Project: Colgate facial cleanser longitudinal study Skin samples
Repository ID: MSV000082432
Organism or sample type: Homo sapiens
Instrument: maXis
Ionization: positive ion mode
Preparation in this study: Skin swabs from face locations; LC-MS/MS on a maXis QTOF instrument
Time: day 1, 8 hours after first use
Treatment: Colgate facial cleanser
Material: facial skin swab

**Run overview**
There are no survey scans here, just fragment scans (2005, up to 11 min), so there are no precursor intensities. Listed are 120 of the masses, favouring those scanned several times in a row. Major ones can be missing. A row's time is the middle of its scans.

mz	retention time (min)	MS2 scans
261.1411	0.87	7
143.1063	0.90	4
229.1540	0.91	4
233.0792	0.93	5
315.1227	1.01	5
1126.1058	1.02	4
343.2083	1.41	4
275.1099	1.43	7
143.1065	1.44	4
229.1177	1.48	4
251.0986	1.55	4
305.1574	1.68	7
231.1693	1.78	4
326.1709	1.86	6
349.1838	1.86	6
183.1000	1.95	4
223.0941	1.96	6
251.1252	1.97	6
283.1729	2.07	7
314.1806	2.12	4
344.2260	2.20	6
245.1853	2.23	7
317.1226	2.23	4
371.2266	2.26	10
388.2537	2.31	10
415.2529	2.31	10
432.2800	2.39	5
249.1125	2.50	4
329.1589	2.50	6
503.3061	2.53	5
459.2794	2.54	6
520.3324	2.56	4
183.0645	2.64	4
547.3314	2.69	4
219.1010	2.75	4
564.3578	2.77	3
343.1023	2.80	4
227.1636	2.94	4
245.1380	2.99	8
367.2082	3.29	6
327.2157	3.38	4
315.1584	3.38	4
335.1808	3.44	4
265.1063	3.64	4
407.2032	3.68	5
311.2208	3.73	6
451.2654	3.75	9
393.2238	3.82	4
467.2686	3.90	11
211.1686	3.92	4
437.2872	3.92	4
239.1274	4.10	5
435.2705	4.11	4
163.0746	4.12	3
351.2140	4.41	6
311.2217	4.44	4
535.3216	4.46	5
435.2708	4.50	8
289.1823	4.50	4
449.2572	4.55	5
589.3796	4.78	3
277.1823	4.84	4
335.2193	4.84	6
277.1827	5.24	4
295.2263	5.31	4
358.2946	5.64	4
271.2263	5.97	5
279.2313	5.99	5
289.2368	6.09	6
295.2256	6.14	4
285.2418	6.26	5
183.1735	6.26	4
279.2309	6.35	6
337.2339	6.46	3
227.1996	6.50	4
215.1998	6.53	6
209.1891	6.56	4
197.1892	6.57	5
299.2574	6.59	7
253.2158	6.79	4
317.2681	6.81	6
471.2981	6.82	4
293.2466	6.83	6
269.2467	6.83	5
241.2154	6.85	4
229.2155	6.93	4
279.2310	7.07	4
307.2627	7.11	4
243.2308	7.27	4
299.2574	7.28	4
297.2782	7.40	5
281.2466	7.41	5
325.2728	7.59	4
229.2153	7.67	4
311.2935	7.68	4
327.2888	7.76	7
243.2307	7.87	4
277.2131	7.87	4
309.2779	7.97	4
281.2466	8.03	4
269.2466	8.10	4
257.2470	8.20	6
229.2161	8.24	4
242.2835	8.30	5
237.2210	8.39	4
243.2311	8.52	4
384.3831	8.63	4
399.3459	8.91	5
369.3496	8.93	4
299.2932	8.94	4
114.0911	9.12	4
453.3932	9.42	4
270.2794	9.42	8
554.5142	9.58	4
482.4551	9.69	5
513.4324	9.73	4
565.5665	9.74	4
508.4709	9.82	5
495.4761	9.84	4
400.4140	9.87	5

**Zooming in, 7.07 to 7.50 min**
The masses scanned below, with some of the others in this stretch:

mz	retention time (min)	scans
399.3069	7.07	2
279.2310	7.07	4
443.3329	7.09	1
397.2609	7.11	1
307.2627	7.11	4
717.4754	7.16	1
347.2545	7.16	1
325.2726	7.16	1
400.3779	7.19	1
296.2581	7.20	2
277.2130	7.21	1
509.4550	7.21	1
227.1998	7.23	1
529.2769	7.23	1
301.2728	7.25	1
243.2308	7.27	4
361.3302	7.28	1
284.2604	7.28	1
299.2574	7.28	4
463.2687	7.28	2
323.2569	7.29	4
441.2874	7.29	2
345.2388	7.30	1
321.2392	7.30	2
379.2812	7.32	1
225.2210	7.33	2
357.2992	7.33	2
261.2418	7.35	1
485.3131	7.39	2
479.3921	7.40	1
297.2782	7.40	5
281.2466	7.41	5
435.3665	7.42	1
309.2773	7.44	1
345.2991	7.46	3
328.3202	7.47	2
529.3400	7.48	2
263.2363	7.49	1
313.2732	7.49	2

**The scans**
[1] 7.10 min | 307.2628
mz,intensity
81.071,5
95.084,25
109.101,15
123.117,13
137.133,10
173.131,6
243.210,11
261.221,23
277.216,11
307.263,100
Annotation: Likely formula C20H34O2 ([M+H]+, ion C20H35O2+). Confidence 0.90. Likely class: Fatty Acyls.
Peaks: 81.071 C6H9+; 95.084 C7H11+; 109.101 C8H13+; 123.117 C9H15+; 137.133 C10H17+; 243.210 C18H27+; 261.221 C18H29O+ loss of C2H6O; 277.216 C18H29O2+ loss of C2H6; 307.263 C20H35O2+ precursor

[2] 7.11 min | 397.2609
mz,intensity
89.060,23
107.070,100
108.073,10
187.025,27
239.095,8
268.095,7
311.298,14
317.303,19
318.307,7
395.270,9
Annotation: Best ion formula, uncertain: C19H41O6S+. Confidence 0.57.
Peaks: 89.060 C4H9O2+; 107.070 C4H11O3+; 187.025 C4H11O6S+; 239.095 C9H19O5S+; 317.303 C19H41O3+ loss of SO3
Possible structures for C19H40O6S [M+H]+ (probability): CCCCCCCCCCCC(CCS(=O)(=O)O)COCCOCCO (0.14); CCCCCCC(CCCC)COCCOCCOCCCS(=O)(=O)O (0.06); 2-(2-pentadecoxyethoxy)ethyl hydrogen sulfate, CCCCCCCCCCCCCCCOCCOCCOS(=O)(=O)O (0.04); other (0.76)

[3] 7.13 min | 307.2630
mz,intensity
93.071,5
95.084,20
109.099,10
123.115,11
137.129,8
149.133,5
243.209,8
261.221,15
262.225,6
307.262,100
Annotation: Ion formula C20H35O2+; adduct and structure open. A better scan would help confirm this. Confidence 0.98.
Peaks: 93.071 C7H9+; 95.084 C7H11+; 149.133 C11H17+; 243.209 C18H27+; 261.221 C18H29O+ loss of C2H6O; 307.262 C20H35O2+ precursor

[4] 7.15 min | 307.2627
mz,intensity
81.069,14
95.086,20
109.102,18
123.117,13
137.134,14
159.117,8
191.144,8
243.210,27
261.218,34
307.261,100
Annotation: Tentatively the lipid FA 18:3 ethyl ester (C20H34O2, [M+H]+). Confidence 0.56.
Peaks: 81.069 C6H9+; 95.086 C7H11+; 109.102 C8H13+; 123.117 C9H15+; 159.117 C12H15+; 191.144 C13H19O+; 243.210 C18H27+; 307.261 C20H35O2+ precursor

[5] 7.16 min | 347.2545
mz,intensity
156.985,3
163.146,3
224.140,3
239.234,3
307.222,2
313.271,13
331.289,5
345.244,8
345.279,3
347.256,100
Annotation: Ion formula C20H36NaO3+; adduct and structure open. This ion alone may not settle the call.

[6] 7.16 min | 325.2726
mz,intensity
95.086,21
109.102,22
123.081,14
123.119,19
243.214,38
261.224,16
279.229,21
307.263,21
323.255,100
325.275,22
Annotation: Ion formula C20H37O3+; adduct and structure open.

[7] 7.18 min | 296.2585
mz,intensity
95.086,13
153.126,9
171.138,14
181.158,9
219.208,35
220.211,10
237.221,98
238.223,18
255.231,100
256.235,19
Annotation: Best ion formula, uncertain: C18H34NO2+. A better scan would help confirm this. Confidence 0.81.
Peaks: 95.086 C7H11+; 153.126 C10H17O+; 171.138 C10H19O2+; 181.158 C12H21O+; 237.221 C16H29O+ loss of C2H5NO; 255.231 C16H31O2+ loss of C2H3N

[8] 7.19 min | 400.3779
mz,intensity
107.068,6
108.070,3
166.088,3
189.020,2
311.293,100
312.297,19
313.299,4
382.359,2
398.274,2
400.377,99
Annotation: Best ion formula, uncertain: C24H50NO3+. A better scan would help confirm this. Confidence 0.84.
Peaks: 311.293 C20H39O2+ loss of C4H11NO; 400.377 C24H50NO3+ precursor
Possible structures for C24H50NO3 [M]+ (probability): 2-hydroxyethyl-dimethyl-(2-octadecanoyloxyethyl)azanium, CCCCCCCCCCCCCCCCCC(=O)OCC[N+](C)(C)CCO (0.33); other (0.67)

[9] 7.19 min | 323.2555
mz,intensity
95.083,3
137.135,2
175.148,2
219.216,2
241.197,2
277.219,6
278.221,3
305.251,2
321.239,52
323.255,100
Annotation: Ion formula C20H35O3+; adduct and structure open. A better scan would help confirm this.

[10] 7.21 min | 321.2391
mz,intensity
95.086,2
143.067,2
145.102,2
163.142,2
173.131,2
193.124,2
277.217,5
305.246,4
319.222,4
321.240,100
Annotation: Best ion formula, uncertain: C18H34NaO3+. A better scan would help confirm this.

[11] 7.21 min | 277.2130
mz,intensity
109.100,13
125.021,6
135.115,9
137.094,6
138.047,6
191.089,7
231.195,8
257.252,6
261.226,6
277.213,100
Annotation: Best ion formula, uncertain: C16H30NaO2+. A better scan would help confirm this.

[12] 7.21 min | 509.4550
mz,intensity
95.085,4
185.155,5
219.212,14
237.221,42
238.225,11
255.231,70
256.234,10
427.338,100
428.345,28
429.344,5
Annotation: Ion formula C32H61O4+; adduct and structure open. Some main peaks are unassigned, so the spectrum may be mixed.

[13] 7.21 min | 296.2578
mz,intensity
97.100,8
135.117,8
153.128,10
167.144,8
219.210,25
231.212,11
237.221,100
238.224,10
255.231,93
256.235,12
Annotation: Best ion formula, uncertain: C18H34NO2+. A better scan would help confirm this. Confidence 0.82.
Peaks: 97.100 C7H13+; 135.117 C10H15+; 153.128 C10H17O+; 219.210 C16H27+ loss of C2H7NO2; 237.221 C16H29O+ loss of C2H5NO; 255.231 C16H31O2+ loss of C2H3N

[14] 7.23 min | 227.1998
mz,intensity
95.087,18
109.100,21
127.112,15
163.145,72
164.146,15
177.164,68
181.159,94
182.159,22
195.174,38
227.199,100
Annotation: Likely formula C14H26O2 ([M+H]+, ion C14H27O2+). Confidence 0.84.
Peaks: 109.100 C8H13+; 127.112 C8H15O+; 177.164 C13H21+; 181.159 C12H21O+ loss of C2H6O; 195.174 C13H23O+ loss of CH4O; 227.199 C14H27O2+ precursor

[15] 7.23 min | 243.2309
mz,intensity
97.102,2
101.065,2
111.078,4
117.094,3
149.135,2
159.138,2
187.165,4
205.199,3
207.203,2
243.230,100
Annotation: Best ion formula, uncertain: C15H31O2+.

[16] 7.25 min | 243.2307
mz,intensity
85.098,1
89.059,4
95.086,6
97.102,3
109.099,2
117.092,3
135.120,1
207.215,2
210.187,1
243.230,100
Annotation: Ion formula C15H31O2+; adduct and structure open.

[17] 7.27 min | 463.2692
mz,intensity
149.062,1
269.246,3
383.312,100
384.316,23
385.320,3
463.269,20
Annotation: [M+Na]+ of C21H44O7S; probably 2-[2-(2-pentadecoxyethoxy)ethoxy]ethyl hydrogen sulfate, CCCCCCCCCCCCCCCOCCOCCOCCOS(=O)(=O)O or a near isomer. Confidence 0.71. Likely class: Organic sulfuric acids and derivatives.
Peaks: 383.312 C21H44NaO4+ loss of SO3; 463.269 C21H44NaO7S+ precursor

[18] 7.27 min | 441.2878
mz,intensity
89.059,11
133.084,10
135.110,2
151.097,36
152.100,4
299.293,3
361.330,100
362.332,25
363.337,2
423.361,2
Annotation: Appears at about the same time as scan 17, and the two masses fit one molecule, C21H44O7S, as [M+Na]+ there and [M+H]+ here. Tentatively 2-[2-(2-pentadecoxyethoxy)ethoxy]ethyl hydrogen sulfate, CCCCCCCCCCCCCCCOCCOCCOCCOS(=O)(=O)O or a related isomer (C21H44O7S, [M+H]+). Confidence 0.62. Likely class: Organic sulfuric acids and derivatives.
Peaks: 89.059 C4H9O2+; 133.084 C6H13O3+; 151.097 C6H15O4+; 361.330 C21H45O4+ loss of SO3

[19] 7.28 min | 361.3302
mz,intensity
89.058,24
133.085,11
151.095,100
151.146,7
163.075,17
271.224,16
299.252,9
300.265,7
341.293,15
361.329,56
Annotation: Likely formula C21H44O4 ([M+H]+, ion C21H45O4+).

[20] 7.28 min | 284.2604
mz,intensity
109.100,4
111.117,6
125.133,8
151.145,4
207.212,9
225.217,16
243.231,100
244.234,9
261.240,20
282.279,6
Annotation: Low-mass fragments fit 125.133 C9H17+, 111.117 C8H15+. No confident formula. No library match.

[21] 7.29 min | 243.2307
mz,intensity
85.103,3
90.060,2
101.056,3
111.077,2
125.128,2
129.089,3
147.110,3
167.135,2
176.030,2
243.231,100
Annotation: Ion formula C15H31O2+; adduct and structure open. A better scan would help confirm this.

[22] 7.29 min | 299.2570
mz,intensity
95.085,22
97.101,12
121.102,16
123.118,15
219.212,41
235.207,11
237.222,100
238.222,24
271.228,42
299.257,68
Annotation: Ion formula C18H35O3+; adduct and structure open. A better scan would help confirm this. Confidence 0.95.
Peaks: 95.085 C7H11+; 97.101 C7H13+; 121.102 C9H13+; 219.212 C16H27+; 235.207 C16H27O+; 237.222 C16H29O+ loss of C2H6O2; 271.228 C16H31O3+ loss of C2H4; 299.257 C18H35O3+ precursor

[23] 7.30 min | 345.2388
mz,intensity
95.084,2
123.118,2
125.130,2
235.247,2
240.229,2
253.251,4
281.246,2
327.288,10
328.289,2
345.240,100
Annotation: Ion formula C20H34NaO3+; adduct and structure open. This ion alone may not settle the call.

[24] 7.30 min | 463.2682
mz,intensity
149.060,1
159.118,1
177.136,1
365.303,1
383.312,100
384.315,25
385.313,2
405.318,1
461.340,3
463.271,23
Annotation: [M+Na]+ of C21H44O7S; probably 2-[2-(2-pentadecoxyethoxy)ethoxy]ethyl hydrogen sulfate, CCCCCCCCCCCCCCCOCCOCCOCCOS(=O)(=O)O or a near isomer. Confidence 0.71.
Peaks: 383.312 C21H44NaO4+ loss of SO3; 463.271 C21H44NaO7S+ precursor

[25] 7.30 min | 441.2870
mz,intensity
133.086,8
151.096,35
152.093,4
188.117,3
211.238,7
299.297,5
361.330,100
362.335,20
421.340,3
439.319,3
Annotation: Comes out with scan 17, and together they fit one molecule, C21H44O7S, as [M+Na]+ there and [M+H]+ here. So this ion is probably C21H45O7S+.
Peaks: 133.086 C6H13O3+; 151.096 C6H15O4+; 361.330 C21H45O4+ loss of SO3
Possible structures for C21H44O7S [M+H]+ (probability): 2-[2-(2-pentadecoxyethoxy)ethoxy]ethyl hydrogen sulfate, CCCCCCCCCCCCCCCOCCOCCOCCOS(=O)(=O)O (0.27); CCCCCCC(CCCC)COCCOCCOCCOCCCS(=O)(=O)O (0.09); other (0.64)

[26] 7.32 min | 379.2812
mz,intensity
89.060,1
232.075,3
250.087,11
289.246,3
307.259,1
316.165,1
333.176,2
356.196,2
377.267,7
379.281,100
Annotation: Ion formula C21H40NaO4+; adduct and structure open. This ion alone may not settle the call.

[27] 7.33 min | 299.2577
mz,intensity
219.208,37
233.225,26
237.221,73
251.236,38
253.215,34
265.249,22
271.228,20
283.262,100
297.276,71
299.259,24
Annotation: Ion formula C18H35O3+; adduct and structure open. A better scan would help confirm this. Confidence 0.94.
Peaks: 219.208 C16H27+; 233.225 C17H29+; 237.221 C16H29O+ loss of C2H6O2; 251.236 C17H31O+ loss of CH4O2; 253.215 C16H29O2+ loss of C2H6O; 271.228 C16H31O3+ loss of C2H4; 299.259 C18H35O3+ precursor

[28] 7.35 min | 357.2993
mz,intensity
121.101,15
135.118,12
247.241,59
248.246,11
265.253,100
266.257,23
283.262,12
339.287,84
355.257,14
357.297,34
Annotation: Likely formula C21H40O4 ([M+H]+, ion C21H41O4+). A better scan would help confirm this. Confidence 0.76.
Peaks: 121.101 C9H13+; 247.241 C18H31+; 265.253 C18H33O+ loss of C3H8O3; 283.262 C18H35O2+ loss of C3H6O2; 339.287 C21H39O3+ loss of H2O; 357.297 C21H41O4+ precursor

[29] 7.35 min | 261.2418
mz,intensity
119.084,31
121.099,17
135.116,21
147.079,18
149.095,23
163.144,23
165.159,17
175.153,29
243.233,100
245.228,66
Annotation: Best ion formula, uncertain: C15H33O3+.

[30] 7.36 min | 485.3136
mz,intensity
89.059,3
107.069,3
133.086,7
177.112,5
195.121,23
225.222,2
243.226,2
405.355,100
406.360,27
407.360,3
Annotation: Tentatively CCCCCCCCCCCCCCCOCCOCCOCCOCCOS(=O)(=O)O or a related isomer (C23H48O8S, [M+H]+). Confidence 0.52. Likely class: Organic sulfuric acids and derivatives.
Peaks: 133.086 C6H13O3+; 177.112 C8H17O4+; 195.121 C8H19O5+; 405.355 C23H49O5+ loss of SO3

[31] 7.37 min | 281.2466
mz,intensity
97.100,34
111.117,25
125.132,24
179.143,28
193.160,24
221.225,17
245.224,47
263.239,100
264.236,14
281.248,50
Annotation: Ion formula C18H33O2+; adduct and structure open. Confidence 1.00. Likely class: Fatty Acyls. Possibly formed in the source.
Peaks: 97.100 C7H13+; 111.117 C8H15+; 125.132 C9H17+; 179.143 C12H19O+; 221.225 C16H29+ loss of C2H4O2; 245.224 C18H29+ loss of 2 H2O; 281.248 C18H33O2+ precursor

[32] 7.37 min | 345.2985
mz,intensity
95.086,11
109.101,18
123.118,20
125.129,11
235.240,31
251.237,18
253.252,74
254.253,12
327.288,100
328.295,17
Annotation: Tentatively the lipid MG 17:0 (C20H40O4, [M+H]+). Confidence 0.54.
Peaks: 95.086 C7H11+; 109.101 C8H13+; 123.118 C9H15+; 235.240 C17H31+; 251.237 C17H31O+; 253.252 C17H33O+ loss of C3H8O3; 327.288 C20H39O3+ loss of H2O

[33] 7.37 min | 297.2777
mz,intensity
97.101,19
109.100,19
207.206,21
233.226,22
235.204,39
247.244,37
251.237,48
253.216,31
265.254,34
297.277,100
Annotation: Ion formula C19H37O2+; adduct and structure open.

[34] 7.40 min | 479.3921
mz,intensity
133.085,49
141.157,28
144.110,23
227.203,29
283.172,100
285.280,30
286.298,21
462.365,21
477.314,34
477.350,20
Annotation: Neutral losses: NH3 to 462.365. No confident formula. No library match.

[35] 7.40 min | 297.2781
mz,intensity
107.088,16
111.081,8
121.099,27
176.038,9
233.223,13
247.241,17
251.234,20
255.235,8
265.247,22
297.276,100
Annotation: Best ion formula, uncertain: C19H37O2+.

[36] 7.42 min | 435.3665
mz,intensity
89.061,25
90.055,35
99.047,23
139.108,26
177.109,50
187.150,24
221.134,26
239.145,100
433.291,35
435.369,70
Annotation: Ion formula C24H51O6+; adduct and structure open. A better scan would help confirm this. Some main peaks are unassigned, so the spectrum may be mixed.

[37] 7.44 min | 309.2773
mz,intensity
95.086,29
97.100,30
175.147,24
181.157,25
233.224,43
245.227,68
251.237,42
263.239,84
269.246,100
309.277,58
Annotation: Tentatively the lipid FA 18:2 ethyl ester (C20H36O2, [M+H]+). Confidence 0.54.
Peaks: 95.086 C7H11+; 97.100 C7H13+; 181.157 C12H21O+; 233.224 C17H29+ loss of C3H8O2; 245.227 C18H29+; 251.237 C17H31O+ loss of C3H6O; 269.246 C17H33O2+ loss of C3H4; 309.277 C20H37O2+ precursor

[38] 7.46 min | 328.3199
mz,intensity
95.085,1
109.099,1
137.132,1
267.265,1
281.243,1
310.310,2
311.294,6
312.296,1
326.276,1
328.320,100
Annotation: Ion formula C20H42NO2+; adduct and structure open. A better scan would help confirm this. Confidence 0.95.
Peaks: 95.085 C7H11+; 137.132 C10H17+; 310.310 C20H40NO+ loss of H2O; 311.294 C20H39O2+ loss of NH3; 328.320 C20H42NO2+ precursor
Possible structures for C20H38O2 [M+NH4]+ (probability): oleyl acetate, CCCCCCCCC=CCCCCCCCCOC(C)=O (0.08); 13E-Octadecenyl acetate, CCCCC=CCCCCCCCCCCCCOC(C)=O (0.03); other (0.89)

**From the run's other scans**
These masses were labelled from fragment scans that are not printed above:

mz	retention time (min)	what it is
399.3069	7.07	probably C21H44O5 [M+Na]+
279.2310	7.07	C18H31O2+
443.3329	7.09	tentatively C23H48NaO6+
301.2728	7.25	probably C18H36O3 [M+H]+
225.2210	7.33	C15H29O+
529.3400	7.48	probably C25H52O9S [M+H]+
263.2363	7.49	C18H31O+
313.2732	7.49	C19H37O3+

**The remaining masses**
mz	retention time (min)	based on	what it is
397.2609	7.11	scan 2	tentatively C19H41O6S+
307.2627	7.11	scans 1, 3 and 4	tentatively FA 18:3 ethyl ester, C20H34O2 [M+H]+
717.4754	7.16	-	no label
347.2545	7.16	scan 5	probably C20H36NaO3+
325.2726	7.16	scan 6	probably C20H37O3+
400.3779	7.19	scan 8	tentatively C24H50NO3+
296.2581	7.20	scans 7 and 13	tentatively C18H34NO2+
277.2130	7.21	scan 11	tentatively C16H30NaO2+
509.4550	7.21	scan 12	probably C32H61O4+ (the spectrum may be mixed)
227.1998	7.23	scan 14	probably C14H26O2 [M+H]+
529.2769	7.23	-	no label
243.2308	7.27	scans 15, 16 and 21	tentatively C15H31O2+
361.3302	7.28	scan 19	probably C21H44O4 [M+H]+
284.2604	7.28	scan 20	no label
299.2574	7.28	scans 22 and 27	probably C18H35O3+
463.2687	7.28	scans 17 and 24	likely 2-[2-(2-pentadecoxyethoxy)ethoxy]ethyl hydrogen sulfate or an isomer, C21H44O7S [M+Na]+, usually a lab contaminant
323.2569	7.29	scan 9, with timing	probably C20H35O3+, though it may just be [M+Na]+ of the molecule that gives 301.2728 (C18H36O3)
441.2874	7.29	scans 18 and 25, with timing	probably [M+H]+ of the molecule that gives 463.2687 (C21H44O7S), usually a lab contaminant
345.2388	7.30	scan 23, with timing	probably C20H34NaO3+, though it may just be [M+2Na-H]+ of the molecule that gives 301.2728 (C18H36O3)
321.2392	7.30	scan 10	tentatively C18H34NaO3+
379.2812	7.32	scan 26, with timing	probably [M+Na]+ of the molecule that gives 357.2992 (C21H40O4)
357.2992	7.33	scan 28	probably C21H40O4 [M+H]+
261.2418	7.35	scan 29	tentatively C15H33O3+
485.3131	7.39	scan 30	tentatively CCCCCCCCCCCCCCCOCCOCCOCCOCCOS(=O)(=O)O or an isomer, C23H48O8S [M+H]+, usually a lab contaminant
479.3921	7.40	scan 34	no label
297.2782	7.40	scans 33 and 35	probably C19H37O2+
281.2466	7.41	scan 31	C18H33O2+
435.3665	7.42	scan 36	probably C24H51O6+ (the spectrum may be mixed)
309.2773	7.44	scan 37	tentatively FA 18:2 ethyl ester, C20H36O2 [M+H]+
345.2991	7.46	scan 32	tentatively MG 17:0, C20H40O4 [M+H]+
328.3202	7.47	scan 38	probably C20H42NO2+

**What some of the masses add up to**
- At 7.28 min, 2 masses probably come from one molecule, likely 2-[2-(2-pentadecoxyethoxy)ethoxy]ethyl hydrogen sulfate or an isomer (C21H44O7S), usually a lab contaminant: 463.2687 [M+Na]+ and 441.2874 [M+H]+.
- At 7.33 min, 2 masses probably come from one molecule, C21H40O4: 357.2992 [M+H]+ and 379.2812 [M+Na]+.